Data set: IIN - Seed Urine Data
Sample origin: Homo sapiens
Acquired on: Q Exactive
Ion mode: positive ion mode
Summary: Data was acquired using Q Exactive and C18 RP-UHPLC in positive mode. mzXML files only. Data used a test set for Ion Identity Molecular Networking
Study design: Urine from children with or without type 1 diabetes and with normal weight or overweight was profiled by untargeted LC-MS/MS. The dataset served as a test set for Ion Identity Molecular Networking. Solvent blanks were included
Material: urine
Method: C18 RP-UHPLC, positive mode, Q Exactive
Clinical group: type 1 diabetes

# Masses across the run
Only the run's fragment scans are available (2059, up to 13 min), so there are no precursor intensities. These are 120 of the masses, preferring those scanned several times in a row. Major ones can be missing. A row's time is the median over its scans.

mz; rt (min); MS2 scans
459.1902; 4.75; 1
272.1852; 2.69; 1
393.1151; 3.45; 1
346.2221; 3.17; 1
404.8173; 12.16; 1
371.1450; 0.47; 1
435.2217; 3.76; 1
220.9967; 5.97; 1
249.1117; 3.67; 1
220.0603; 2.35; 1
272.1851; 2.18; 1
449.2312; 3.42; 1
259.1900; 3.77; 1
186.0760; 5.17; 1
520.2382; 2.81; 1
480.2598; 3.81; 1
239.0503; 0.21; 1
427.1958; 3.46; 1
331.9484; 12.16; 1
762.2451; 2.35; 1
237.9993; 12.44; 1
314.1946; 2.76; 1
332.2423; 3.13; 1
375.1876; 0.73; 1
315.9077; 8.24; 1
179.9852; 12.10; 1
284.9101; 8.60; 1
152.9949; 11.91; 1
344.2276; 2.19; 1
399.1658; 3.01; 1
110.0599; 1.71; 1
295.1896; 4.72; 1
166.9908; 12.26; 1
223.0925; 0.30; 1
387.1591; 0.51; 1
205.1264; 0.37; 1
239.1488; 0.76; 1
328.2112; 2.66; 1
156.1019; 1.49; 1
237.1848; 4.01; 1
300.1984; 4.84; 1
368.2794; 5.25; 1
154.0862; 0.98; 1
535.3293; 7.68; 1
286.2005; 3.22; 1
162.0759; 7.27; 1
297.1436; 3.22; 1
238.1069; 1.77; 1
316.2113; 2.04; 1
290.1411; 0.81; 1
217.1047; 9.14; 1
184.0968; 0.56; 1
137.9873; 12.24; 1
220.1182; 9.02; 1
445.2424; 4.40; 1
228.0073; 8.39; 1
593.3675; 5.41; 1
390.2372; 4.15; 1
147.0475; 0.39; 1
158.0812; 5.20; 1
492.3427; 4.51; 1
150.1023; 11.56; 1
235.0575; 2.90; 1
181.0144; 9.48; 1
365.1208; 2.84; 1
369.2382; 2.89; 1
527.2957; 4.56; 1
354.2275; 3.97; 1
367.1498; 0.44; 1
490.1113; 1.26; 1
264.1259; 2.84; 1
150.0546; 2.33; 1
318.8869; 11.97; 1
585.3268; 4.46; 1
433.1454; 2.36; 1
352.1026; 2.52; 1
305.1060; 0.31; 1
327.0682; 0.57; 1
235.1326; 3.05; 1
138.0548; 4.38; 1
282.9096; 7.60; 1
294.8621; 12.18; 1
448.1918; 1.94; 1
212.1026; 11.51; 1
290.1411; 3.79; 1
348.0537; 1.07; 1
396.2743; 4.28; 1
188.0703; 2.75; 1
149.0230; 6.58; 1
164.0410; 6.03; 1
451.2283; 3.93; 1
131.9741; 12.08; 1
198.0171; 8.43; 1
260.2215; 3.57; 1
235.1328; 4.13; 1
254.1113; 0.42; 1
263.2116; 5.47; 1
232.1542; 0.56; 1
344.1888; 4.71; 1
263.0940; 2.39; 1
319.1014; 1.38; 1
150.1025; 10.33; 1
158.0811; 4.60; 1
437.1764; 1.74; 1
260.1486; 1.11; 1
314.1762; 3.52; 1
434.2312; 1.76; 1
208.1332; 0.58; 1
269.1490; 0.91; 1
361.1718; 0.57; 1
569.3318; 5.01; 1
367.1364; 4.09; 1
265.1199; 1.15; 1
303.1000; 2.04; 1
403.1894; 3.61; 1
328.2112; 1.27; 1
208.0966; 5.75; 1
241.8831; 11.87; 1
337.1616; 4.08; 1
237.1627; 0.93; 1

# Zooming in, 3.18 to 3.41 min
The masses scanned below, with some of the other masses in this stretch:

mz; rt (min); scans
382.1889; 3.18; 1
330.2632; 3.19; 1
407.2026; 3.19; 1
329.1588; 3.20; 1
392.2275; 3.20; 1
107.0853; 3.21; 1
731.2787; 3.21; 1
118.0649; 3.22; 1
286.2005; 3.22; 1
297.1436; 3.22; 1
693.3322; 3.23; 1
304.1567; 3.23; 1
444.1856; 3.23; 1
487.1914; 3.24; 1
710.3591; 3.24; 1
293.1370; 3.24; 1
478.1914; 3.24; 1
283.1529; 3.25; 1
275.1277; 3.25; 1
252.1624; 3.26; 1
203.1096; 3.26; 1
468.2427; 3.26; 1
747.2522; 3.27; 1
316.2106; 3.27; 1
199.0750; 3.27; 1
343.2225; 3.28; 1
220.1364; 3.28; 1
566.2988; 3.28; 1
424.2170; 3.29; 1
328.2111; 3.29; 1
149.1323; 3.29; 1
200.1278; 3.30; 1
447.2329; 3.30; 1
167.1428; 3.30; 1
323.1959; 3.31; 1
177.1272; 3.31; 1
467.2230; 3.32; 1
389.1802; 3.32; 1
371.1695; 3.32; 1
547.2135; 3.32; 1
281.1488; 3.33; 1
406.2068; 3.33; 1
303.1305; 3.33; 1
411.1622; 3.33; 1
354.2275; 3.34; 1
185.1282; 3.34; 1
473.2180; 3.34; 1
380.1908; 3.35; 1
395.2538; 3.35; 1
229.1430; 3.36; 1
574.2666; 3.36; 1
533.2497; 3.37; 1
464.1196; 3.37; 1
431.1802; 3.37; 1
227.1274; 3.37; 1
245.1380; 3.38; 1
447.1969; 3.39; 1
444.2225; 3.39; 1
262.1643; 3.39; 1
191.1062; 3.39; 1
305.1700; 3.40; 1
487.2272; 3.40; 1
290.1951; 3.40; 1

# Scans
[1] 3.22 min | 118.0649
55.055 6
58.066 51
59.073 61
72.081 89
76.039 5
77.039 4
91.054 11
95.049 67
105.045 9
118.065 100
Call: The ion is C8H8N+.

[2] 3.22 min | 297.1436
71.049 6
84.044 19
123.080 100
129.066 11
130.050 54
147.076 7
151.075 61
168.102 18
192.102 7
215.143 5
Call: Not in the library, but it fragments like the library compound (NC(=O)CCC(NC(=O)CCc1ccccc1)C(=O)O) offset by +18.0106 = +H2O. That gives C14H21N2O5+. Most simply water added: a hydrated form, or a less dehydrated ion of the same compound, position undetermined. The scaffold is a hypothesis.
Peaks:
84.044 C4H6NO+
123.080 C8H11O+
129.066 C5H9N2O2+
130.050 C5H8NO3+
147.076 C5H11N2O3+
151.075 C9H11O2+
168.102 C9H14NO2+

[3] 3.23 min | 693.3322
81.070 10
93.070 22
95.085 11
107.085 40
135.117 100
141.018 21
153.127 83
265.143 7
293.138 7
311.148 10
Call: Ion formula probably C32H53O16+. Estimated probability 0.80.
Peaks:
81.070 C6H9+
93.070 C7H9+
95.085 C7H11+
107.085 C8H11+
135.117 C10H15+
141.018 C6H5O4+
153.127 C10H17O+
265.143 C15H21O4+
293.138 C16H21O5+
311.148 C16H23O6+

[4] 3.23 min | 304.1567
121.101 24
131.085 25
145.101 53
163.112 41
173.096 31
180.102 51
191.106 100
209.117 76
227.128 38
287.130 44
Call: The ion is best explained as C14H26NO4S+.
Peaks:
121.101 C9H13+
131.085 C10H11+
145.101 C11H13+
163.112 C11H15O+
173.096 C12H13O+
180.102 C10H14NO2+
191.106 C12H15O2+
209.117 C12H17O3+
227.128 C12H19O4+ loss of C2H7NS
287.130 C14H23O4S+ loss of NH3

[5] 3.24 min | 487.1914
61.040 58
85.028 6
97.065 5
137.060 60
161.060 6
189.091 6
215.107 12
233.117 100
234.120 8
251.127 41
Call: Tentative formulas, best first: C21H31N2O11+ 0.52. Under C21H31N2O11+: fragments: 251.127 C14H19O4+, 233.117 C14H17O3+, 215.107 C14H15O2+, 189.091 C12H13O2+, 161.060 C10H9O2+, 137.060 C8H9O2+, 97.065 C6H9O+, 85.028 C4H5O2+.

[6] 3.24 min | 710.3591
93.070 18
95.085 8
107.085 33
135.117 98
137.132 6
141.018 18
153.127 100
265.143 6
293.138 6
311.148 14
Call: C32H56NO16+; most likely C32H52O16 as [M+NH4]+. No structure assigned. Estimated probability 0.77.
Peaks:
93.070 C7H9+
95.085 C7H11+
107.085 C8H11+
135.117 C10H15+
137.132 C10H17+
141.018 C6H5O4+
153.127 C10H17O+
265.143 C15H21O4+
293.138 C16H21O5+
311.148 C16H23O6+

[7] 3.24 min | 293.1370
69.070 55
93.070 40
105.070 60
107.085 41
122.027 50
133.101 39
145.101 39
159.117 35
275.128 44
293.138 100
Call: Ion formula probably C16H21O5+. Estimated probability 0.80.
Peaks:
69.070 C5H9+
93.070 C7H9+
105.070 C8H9+
107.085 C8H11+
133.101 C10H13+
145.101 C11H13+
159.117 C12H15+
275.128 C16H19O4+ loss of H2O
293.138 C16H21O5+ precursor

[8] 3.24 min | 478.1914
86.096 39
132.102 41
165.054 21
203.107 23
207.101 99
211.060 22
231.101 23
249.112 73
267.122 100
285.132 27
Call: The ion is C20H32NO12+. Estimated probability 0.98.
Peaks:
165.054 C9H9O3+
203.107 C13H15O2+
207.101 C12H15O3+
211.060 C10H11O5+
231.101 C14H15O3+
249.112 C14H17O4+
267.122 C14H19O5+
285.132 C14H21O6+

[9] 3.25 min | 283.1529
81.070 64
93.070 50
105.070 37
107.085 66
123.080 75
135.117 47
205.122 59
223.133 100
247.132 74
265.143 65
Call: C15H23O5+; most likely C15H22O5 as [M+H]+. No structure assigned. Estimated probability 0.91.
Peaks:
81.070 C6H9+
93.070 C7H9+
105.070 C8H9+
107.085 C8H11+
123.080 C8H11O+
135.117 C10H15+
205.122 C13H17O2+ loss of C2H6O3
223.133 C13H19O3+ loss of C2H4O2
247.132 C15H19O3+ loss of 2 H2O
265.143 C15H21O4+ loss of H2O
Structure candidates for C15H22O5 [M+H]+, most likely first:
CCC1C(=O)OC2OC3(C)CCC4CCCC1C42OO3: 0.16
artemisinin, CC1CCC2C(C)C(=O)OC3OC4(C)CCC1C32OO4: 0.13
CC1CCC2CC(=O)OC3(C)OC4(C)CCC1C23OO4: 0.04
CC1C(=O)OC2OC3(C)CCC4(C)CCCC1C24OO3: 0.04
CC1CCC2C(C=O)COC3OC4(C)CCC1C32OO4: 0.03
other: 0.60

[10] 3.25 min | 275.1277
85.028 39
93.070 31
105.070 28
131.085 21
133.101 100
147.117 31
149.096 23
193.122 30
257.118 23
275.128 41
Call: The ion is C16H19O4+. Estimated probability 0.99.
Peaks:
85.028 C4H5O2+
93.070 C7H9+
105.070 C8H9+
131.085 C10H11+
133.101 C10H13+
147.117 C11H15+
149.096 C10H13O+
193.122 C12H17O2+ loss of C4H2O2
257.118 C16H17O3+ loss of H2O
275.128 C16H19O4+ precursor

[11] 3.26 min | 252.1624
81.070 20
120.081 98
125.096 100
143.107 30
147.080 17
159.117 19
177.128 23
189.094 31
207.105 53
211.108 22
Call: Tentative formulas, best first: C11H26NO3S+ 0.23. Mass differences fit C2H7N to 207.105.

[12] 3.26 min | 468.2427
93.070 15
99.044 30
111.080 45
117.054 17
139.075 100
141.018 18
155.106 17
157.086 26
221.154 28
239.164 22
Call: C20H38NO11+; most likely C20H34O11 as [M+NH4]+. No structure assigned. Estimated probability 0.98.
Peaks:
93.070 C7H9+
99.044 C5H7O2+
111.080 C7H11O+
117.054 C5H9O3+
139.075 C8H11O2+
141.018 C6H5O4+
155.106 C9H15O2+
157.086 C8H13O3+
221.154 C14H21O2+
239.164 C14H23O3+

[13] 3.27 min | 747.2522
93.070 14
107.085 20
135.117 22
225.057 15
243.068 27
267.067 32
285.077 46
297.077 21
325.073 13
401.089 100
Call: Fragments with one fitting formula: 135.117 C10H15+, 107.085 C8H11+, 93.070 C7H9+.

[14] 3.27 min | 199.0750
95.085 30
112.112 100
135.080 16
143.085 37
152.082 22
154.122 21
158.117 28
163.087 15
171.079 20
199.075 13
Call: Ion formula probably C13H11O2+. Much of the strong signal is not assigned to this ion.

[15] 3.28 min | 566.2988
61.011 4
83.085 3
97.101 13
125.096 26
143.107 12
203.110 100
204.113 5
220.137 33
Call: Fragments with one fitting formula: 143.107 C8H15O2+, 125.096 C8H13O+, 97.101 C7H13+.

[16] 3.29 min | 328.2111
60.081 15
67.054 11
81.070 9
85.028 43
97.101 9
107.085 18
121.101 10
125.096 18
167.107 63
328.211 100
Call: [M+H]+ of CAR 10:2;O, C17H29NO5 (rule-based lipid annotation).
Peaks:
60.081 C3H10N+
67.054 C5H7+
81.070 C6H9+
85.028 C4H5O2+
97.101 C7H13+
107.085 C8H11+
121.101 C9H13+
125.096 C8H13O+
167.107 C10H15O2+
328.211 C17H30NO5+ precursor

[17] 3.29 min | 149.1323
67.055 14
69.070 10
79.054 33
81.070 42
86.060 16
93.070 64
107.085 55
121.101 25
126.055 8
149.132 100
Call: The ion is C11H17+. Estimated probability 1.00.
Peaks:
67.055 C5H7+ loss of C6H10
69.070 C5H9+ loss of C6H8
79.054 C6H7+ loss of C5H10
81.070 C6H9+ loss of C5H8
93.070 C7H9+ loss of C4H8
107.085 C8H11+ loss of C3H6
121.101 C9H13+ loss of C2H4
149.132 C11H17+ precursor

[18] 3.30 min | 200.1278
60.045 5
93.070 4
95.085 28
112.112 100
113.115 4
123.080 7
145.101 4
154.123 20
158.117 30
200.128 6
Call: C10H18NO3+; most likely C10H17NO3 as [M+H]+. No structure assigned. Estimated probability 0.79. Class: Carboxylic acids and derivatives.
Peaks:
60.045 C2H6NO+
93.070 C7H9+
95.085 C7H11+
112.112 C7H14N+ loss of C3H4O3
123.080 C8H11O+ loss of C2H7NO2
154.123 C9H16NO+ loss of CH2O2
158.117 C8H16NO2+ loss of C2H2O
200.128 C10H18NO3+ precursor

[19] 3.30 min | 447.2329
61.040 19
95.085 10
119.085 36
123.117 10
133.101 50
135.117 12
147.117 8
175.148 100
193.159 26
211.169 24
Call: Tentative formulas, best first: C20H35N2O9+ 0.46. Fragments with one fitting formula: 147.117 C11H15+, 135.117 C10H15+, 133.101 C10H13+, 123.117 C9H15+, 119.085 C9H11+, 95.085 C7H11+.

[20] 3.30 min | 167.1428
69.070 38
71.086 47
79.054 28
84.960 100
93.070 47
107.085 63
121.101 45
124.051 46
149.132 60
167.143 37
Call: Mass differences fit H2O to 149.132, C2H6O to 121.101. Fragments with one fitting formula: 149.132 C11H17+, 121.101 C9H13+, 107.085 C8H11+, 93.070 C7H9+, 79.054 C6H7+, 71.086 C5H11+, 69.070 C5H9+.

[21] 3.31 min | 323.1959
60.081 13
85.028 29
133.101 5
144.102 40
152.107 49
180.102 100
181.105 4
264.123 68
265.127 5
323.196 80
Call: C17H27N2O4+; most likely C17H26N2O4 as [M+H]+. No structure assigned. Estimated probability 0.80.
Peaks:
60.081 C3H10N+
85.028 C4H5O2+
133.101 C10H13+
144.102 C7H14NO2+
152.107 C9H14NO+
180.102 C10H14NO2+
264.123 C14H18NO4+ loss of C3H9N
323.196 C17H27N2O4+ precursor
Structure candidates for C17H26N2O4 [M+H]+, most likely first:
CCCCc1ccc(C(=O)OC(CC(=O)[O-])C[N+](C)(C)C)nc1 (in silico): 0.17
other: 0.83

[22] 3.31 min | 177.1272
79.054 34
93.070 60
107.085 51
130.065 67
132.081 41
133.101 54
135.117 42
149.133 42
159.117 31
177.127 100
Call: The ion is C12H17O+. Estimated probability 1.00.
Peaks:
79.054 C6H7+ loss of C6H10O
93.070 C7H9+ loss of C5H8O
107.085 C8H11+ loss of C4H6O
133.101 C10H13+ loss of C2H4O
135.117 C10H15+ loss of C2H2O
149.133 C11H17+ loss of CO
159.117 C12H15+ loss of H2O
177.127 C12H17O+ precursor

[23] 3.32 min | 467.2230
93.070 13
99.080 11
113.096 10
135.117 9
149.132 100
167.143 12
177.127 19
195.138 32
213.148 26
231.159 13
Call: Ion formula probably C19H35N2O11+. Estimated probability 0.77.
Peaks:
93.070 C7H9+
99.080 C6H11O+
113.096 C7H13O+
135.117 C10H15+
149.132 C11H17+
167.143 C11H19O+
177.127 C12H17O+
195.138 C12H19O2+
213.148 C12H21O3+
231.159 C12H23O4+

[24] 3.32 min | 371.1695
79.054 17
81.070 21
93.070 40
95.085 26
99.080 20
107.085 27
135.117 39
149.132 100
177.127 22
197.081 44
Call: The ion is C18H27O8+. Another ion of the same compound would help confirm this. Estimated probability 0.97.
Peaks:
79.054 C6H7+
81.070 C6H9+
93.070 C7H9+
95.085 C7H11+
99.080 C6H11O+
107.085 C8H11+
135.117 C10H15+
149.132 C11H17+
177.127 C12H17O+
197.081 C10H13O4+

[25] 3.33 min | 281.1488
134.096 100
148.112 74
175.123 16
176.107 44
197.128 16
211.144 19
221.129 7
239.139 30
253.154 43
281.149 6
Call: C14H21N2O4+; most likely C14H20N2O4 as [M+H]+. No structure assigned. Estimated probability 0.72. Class: Carboxylic acids and derivatives.
Peaks:
134.096 C9H12N+
148.112 C10H14N+
175.123 C11H15N2+
176.107 C11H14NO+
197.128 C10H17N2O2+ loss of C4H4O2
211.144 C11H19N2O2+ loss of C3H2O2
221.129 C12H17N2O2+ loss of C2H4O2
239.139 C12H19N2O3+ loss of C2H2O
253.154 C13H21N2O3+ loss of CO
281.149 C14H21N2O4+ precursor
Structure candidates for C14H20N2O4 [M+H]+, most likely first:
CC(=O)NC(CCCCn1c(C)ccc1C=O)C(=O)O (in silico): 0.14
CC(=O)NC1C=CC(CCC(NC(C)=O)C(=O)O)C=C1: 0.09
CC(=O)NC(CCCCn1cccc1C(C)=O)C(=O)O (in silico): 0.04
other: 0.73

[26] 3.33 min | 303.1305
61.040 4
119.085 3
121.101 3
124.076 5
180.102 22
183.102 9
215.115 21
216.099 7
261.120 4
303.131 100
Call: Elutes with scan 25, and together they fit one molecule, C14H20N2O4, as [M+H]+ there and [M+Na]+ here. So this ion is probably C14H20N2NaO4+.
Peaks:
119.085 C9H11+
121.101 C9H13+
124.076 C7H10NO+
180.102 C10H14NO2+
183.102 C10H15O3+
215.115 C11H16N2NaO+ loss of C3H4O3
216.099 C11H15NNaO2+ loss of C3H5NO2
261.120 C12H18N2NaO3+ loss of C2H2O
303.131 C14H20N2NaO4+ precursor

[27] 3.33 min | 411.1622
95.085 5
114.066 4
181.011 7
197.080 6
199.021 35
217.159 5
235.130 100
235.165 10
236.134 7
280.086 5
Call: C18H28NaO9+; most likely C18H28O9 as [M+Na]+. No structure assigned. Estimated probability 0.94.
Peaks:
95.085 C7H11+
181.011 C6H6NaO5+
197.080 C10H13O4+
199.021 C6H8NaO6+
217.159 C15H21O+
235.130 C12H20NaO3+

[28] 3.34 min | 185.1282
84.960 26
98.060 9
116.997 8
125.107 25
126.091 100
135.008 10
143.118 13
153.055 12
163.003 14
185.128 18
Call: C9H17N2O2+; most likely C9H16N2O2 as [M+H]+. No structure assigned. Estimated probability 0.75.
Peaks:
98.060 C5H8NO+ loss of C4H9NO
125.107 C7H13N2+ loss of C2H4O2
126.091 C7H12NO+ loss of C2H5NO
143.118 C7H15N2O+ loss of C2H2O
185.128 C9H17N2O2+ precursor
Structure candidates for C9H16N2O2 [M+H]+, most likely first:
N-[3-(2-oxopyrrolidin-1-yl)propyl]acetamide, CC(=O)NCCCN1CCCC1=O: 0.46
other: 0.54

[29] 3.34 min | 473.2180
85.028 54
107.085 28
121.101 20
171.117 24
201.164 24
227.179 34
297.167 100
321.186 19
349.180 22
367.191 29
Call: Ion formula probably C26H33O8+. Estimated probability 0.78.
Peaks:
85.028 C4H5O2+
107.085 C8H11+
121.101 C9H13+
171.117 C13H15+
201.164 C15H21+
227.179 C17H23+
321.186 C22H25O2+
349.180 C23H25O3+
367.191 C23H27O4+

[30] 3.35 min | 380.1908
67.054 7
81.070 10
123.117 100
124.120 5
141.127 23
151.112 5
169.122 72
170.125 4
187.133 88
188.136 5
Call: C16H30NO9+; most likely C16H26O9 as [M+NH4]+. No structure assigned. Estimated probability 0.95.
Peaks:
67.054 C5H7+
81.070 C6H9+
123.117 C9H15+
141.127 C9H17O+
151.112 C10H15O+
169.122 C10H17O2+
187.133 C10H19O3+

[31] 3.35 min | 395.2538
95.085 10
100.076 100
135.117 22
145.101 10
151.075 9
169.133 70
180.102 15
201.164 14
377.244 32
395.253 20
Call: Ion formula probably C21H35N2O5+. Estimated probability 0.60.
Peaks:
95.085 C7H11+
100.076 C5H10NO+
135.117 C10H15+
145.101 C11H13+
151.075 C9H11O2+
169.133 C9H17N2O+
180.102 C10H14NO2+
201.164 C15H21+
377.244 C21H33N2O4+ loss of H2O
395.253 C21H35N2O5+ precursor

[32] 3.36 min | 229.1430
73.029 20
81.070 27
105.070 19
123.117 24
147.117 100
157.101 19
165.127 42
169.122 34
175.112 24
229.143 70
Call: Likely the lipid FA 12:2;O2 (C12H20O4, [M+H]+). Estimated probability 0.74.
Peaks:
73.029 C3H5O2+
81.070 C6H9+
105.070 C8H9+
123.117 C9H15+
147.117 C11H15+
157.101 C12H13+
165.127 C11H17O+ loss of CH2O2 + H2O
169.122 C10H17O2+ loss of C2H4O2
175.112 C12H15O+ loss of 3 H2O
229.143 C12H21O4+ precursor

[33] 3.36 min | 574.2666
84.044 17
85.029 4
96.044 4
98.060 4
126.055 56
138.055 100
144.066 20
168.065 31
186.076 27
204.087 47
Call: Ion formula probably C27H44NO10S+. Estimated probability 0.69.
Peaks:
84.044 C4H6NO+
98.060 C5H8NO+
126.055 C6H8NO2+
138.055 C7H8NO2+
144.066 C6H10NO3+
168.065 C8H10NO3+
186.076 C8H12NO4+
204.087 C8H14NO5+

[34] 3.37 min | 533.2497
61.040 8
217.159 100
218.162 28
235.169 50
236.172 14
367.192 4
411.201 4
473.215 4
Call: Ion formula probably C27H37N2O9+. A better scan would help confirm this. Estimated probability 0.74.
Peaks:
217.159 C15H21O+
235.169 C15H23O2+
473.215 C26H33O8+ loss of CH4N2O

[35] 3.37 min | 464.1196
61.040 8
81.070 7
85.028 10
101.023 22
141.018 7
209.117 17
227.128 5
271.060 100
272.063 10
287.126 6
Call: C21H22NO11+; most likely C21H18O11 as [M+NH4]+. No structure assigned. Estimated probability 0.98.
Peaks:
81.070 C6H9+
85.028 C4H5O2+
101.023 C4H5O3+
141.018 C6H5O4+
209.117 C12H17O3+
271.060 C15H11O5+

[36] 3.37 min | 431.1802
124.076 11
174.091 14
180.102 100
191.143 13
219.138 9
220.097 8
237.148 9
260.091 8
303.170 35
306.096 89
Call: Tentative formulas, best first: C22H27N2O7+ 0.55. The first would be C22H26N2O7 as [M+H]+. Under C22H27N2O7+: fragments: 306.096 C15H16NO6+, 303.170 C17H23N2O3+, 260.091 C14H14NO4+, 237.148 C14H21O3+, 220.097 C12H14NO3+, 219.138 C14H19O2+, 191.143 C13H19O+, 180.102 C10H14NO2+, 174.091 C11H12NO+, 124.076 C7H10NO+.

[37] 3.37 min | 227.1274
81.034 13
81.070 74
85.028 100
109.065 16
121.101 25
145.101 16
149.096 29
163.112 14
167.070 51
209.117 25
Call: The ion is C12H19O4+. Estimated probability 1.00.
Peaks:
81.034 C5H5O+
81.070 C6H9+
85.028 C4H5O2+
109.065 C7H9O+
121.101 C9H13+
145.101 C11H13+
149.096 C10H13O+ loss of C2H6O3
163.112 C11H15O+ loss of CH2O2 + H2O
167.070 C9H11O3+ loss of C3H8O
209.117 C12H17O3+ loss of H2O

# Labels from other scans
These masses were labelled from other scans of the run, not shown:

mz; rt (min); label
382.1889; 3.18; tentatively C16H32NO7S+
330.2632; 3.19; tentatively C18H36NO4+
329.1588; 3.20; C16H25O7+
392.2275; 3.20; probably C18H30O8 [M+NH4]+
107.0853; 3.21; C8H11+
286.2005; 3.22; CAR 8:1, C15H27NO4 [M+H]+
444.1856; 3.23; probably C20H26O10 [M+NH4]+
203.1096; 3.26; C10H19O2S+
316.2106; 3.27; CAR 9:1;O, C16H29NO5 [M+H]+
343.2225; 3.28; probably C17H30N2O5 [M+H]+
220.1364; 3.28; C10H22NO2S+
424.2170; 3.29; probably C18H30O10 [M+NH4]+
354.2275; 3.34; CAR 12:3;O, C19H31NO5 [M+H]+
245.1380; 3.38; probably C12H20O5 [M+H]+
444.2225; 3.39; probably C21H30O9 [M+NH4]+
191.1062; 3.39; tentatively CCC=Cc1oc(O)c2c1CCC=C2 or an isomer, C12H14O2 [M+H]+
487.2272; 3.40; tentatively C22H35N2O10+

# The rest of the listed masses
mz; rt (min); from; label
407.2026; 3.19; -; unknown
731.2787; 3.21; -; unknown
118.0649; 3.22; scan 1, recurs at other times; probably C8H8N+ (perhaps background, or a peak's tail)
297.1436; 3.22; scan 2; C14H21N2O5+
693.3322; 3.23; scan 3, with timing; probably [M+H]+ of the molecule that gives 710.3591 (C32H52O16)
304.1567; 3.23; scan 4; C14H26NO4S+
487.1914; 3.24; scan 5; unknown
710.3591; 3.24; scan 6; probably C32H52O16 [M+NH4]+
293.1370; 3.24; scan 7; tentatively C16H21O5+
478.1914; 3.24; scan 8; C20H32NO12+
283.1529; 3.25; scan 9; probably C15H22O5 [M+H]+
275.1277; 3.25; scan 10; C16H19O4+
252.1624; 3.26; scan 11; unknown
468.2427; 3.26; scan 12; probably C20H34O11 [M+NH4]+
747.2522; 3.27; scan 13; unknown
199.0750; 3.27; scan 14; tentatively C13H11O2+ (the spectrum may be mixed)
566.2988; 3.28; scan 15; unknown
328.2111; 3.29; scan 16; CAR 10:2;O, C17H29NO5 [M+H]+
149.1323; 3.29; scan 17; C11H17+
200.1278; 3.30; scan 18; probably C10H17NO3 [M+H]+
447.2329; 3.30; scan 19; unknown
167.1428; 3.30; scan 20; unknown
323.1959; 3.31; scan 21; probably C17H26N2O4 [M+H]+
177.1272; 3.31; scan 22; C12H17O+
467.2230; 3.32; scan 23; tentatively C19H35N2O11+
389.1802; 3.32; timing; probably [M+H]+ of the molecule that gives 411.1622 (C18H28O9)
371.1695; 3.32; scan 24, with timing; probably [M+H-2H2O]+ of the molecule that gives 424.2170 (C18H30O10)
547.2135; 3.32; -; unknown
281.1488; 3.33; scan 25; probably C14H20N2O4 [M+H]+
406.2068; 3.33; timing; probably [M+NH4]+ of the molecule that gives 411.1622 (C18H28O9)
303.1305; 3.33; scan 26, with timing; probably [M+Na]+ of the molecule that gives 281.1488 (C14H20N2O4)
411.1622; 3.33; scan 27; probably C18H28O9 [M+Na]+
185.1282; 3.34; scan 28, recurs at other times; probably C9H16N2O2 [M+H]+ (perhaps background, or a peak's tail)
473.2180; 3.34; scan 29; tentatively C26H33O8+
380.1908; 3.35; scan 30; probably C16H26O9 [M+NH4]+
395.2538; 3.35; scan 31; tentatively C21H35N2O5+
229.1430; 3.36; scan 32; likely FA 12:2;O2, C12H20O4 [M+H]+
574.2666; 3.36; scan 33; tentatively C27H44NO10S+
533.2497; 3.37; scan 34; tentatively C27H37N2O9+
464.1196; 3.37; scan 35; probably C21H18O11 [M+NH4]+
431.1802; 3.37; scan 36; unknown
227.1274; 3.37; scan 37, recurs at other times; C12H19O4+ (perhaps background, or a peak's tail)
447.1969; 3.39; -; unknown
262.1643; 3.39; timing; probably [M+NH4]+ of the molecule that gives 245.1380 (C12H20O5)
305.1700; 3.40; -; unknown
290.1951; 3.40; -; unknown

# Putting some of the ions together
- At 3.24 min, 2 masses probably come from one molecule, C32H52O16: 710.3591 [M+NH4]+ and 693.3322 [M+H]+.
- At 3.29 min, 2 masses probably come from one molecule, C18H30O10: 424.2170 [M+NH4]+ and 371.1695 [M+H-2H2O]+.
- At 3.33 min, 2 masses probably come from one molecule, C14H20N2O4: 281.1488 [M+H]+ and 303.1305 [M+Na]+.
- At 3.33 min, 3 masses probably come from one molecule, C18H28O9: 411.1622 [M+Na]+, 389.1802 [M+H]+ and 406.2068 [M+NH4]+.
- At 3.38 min, 2 masses probably come from one molecule, C12H20O5: 245.1380 [M+H]+ and 262.1643 [M+NH4]+.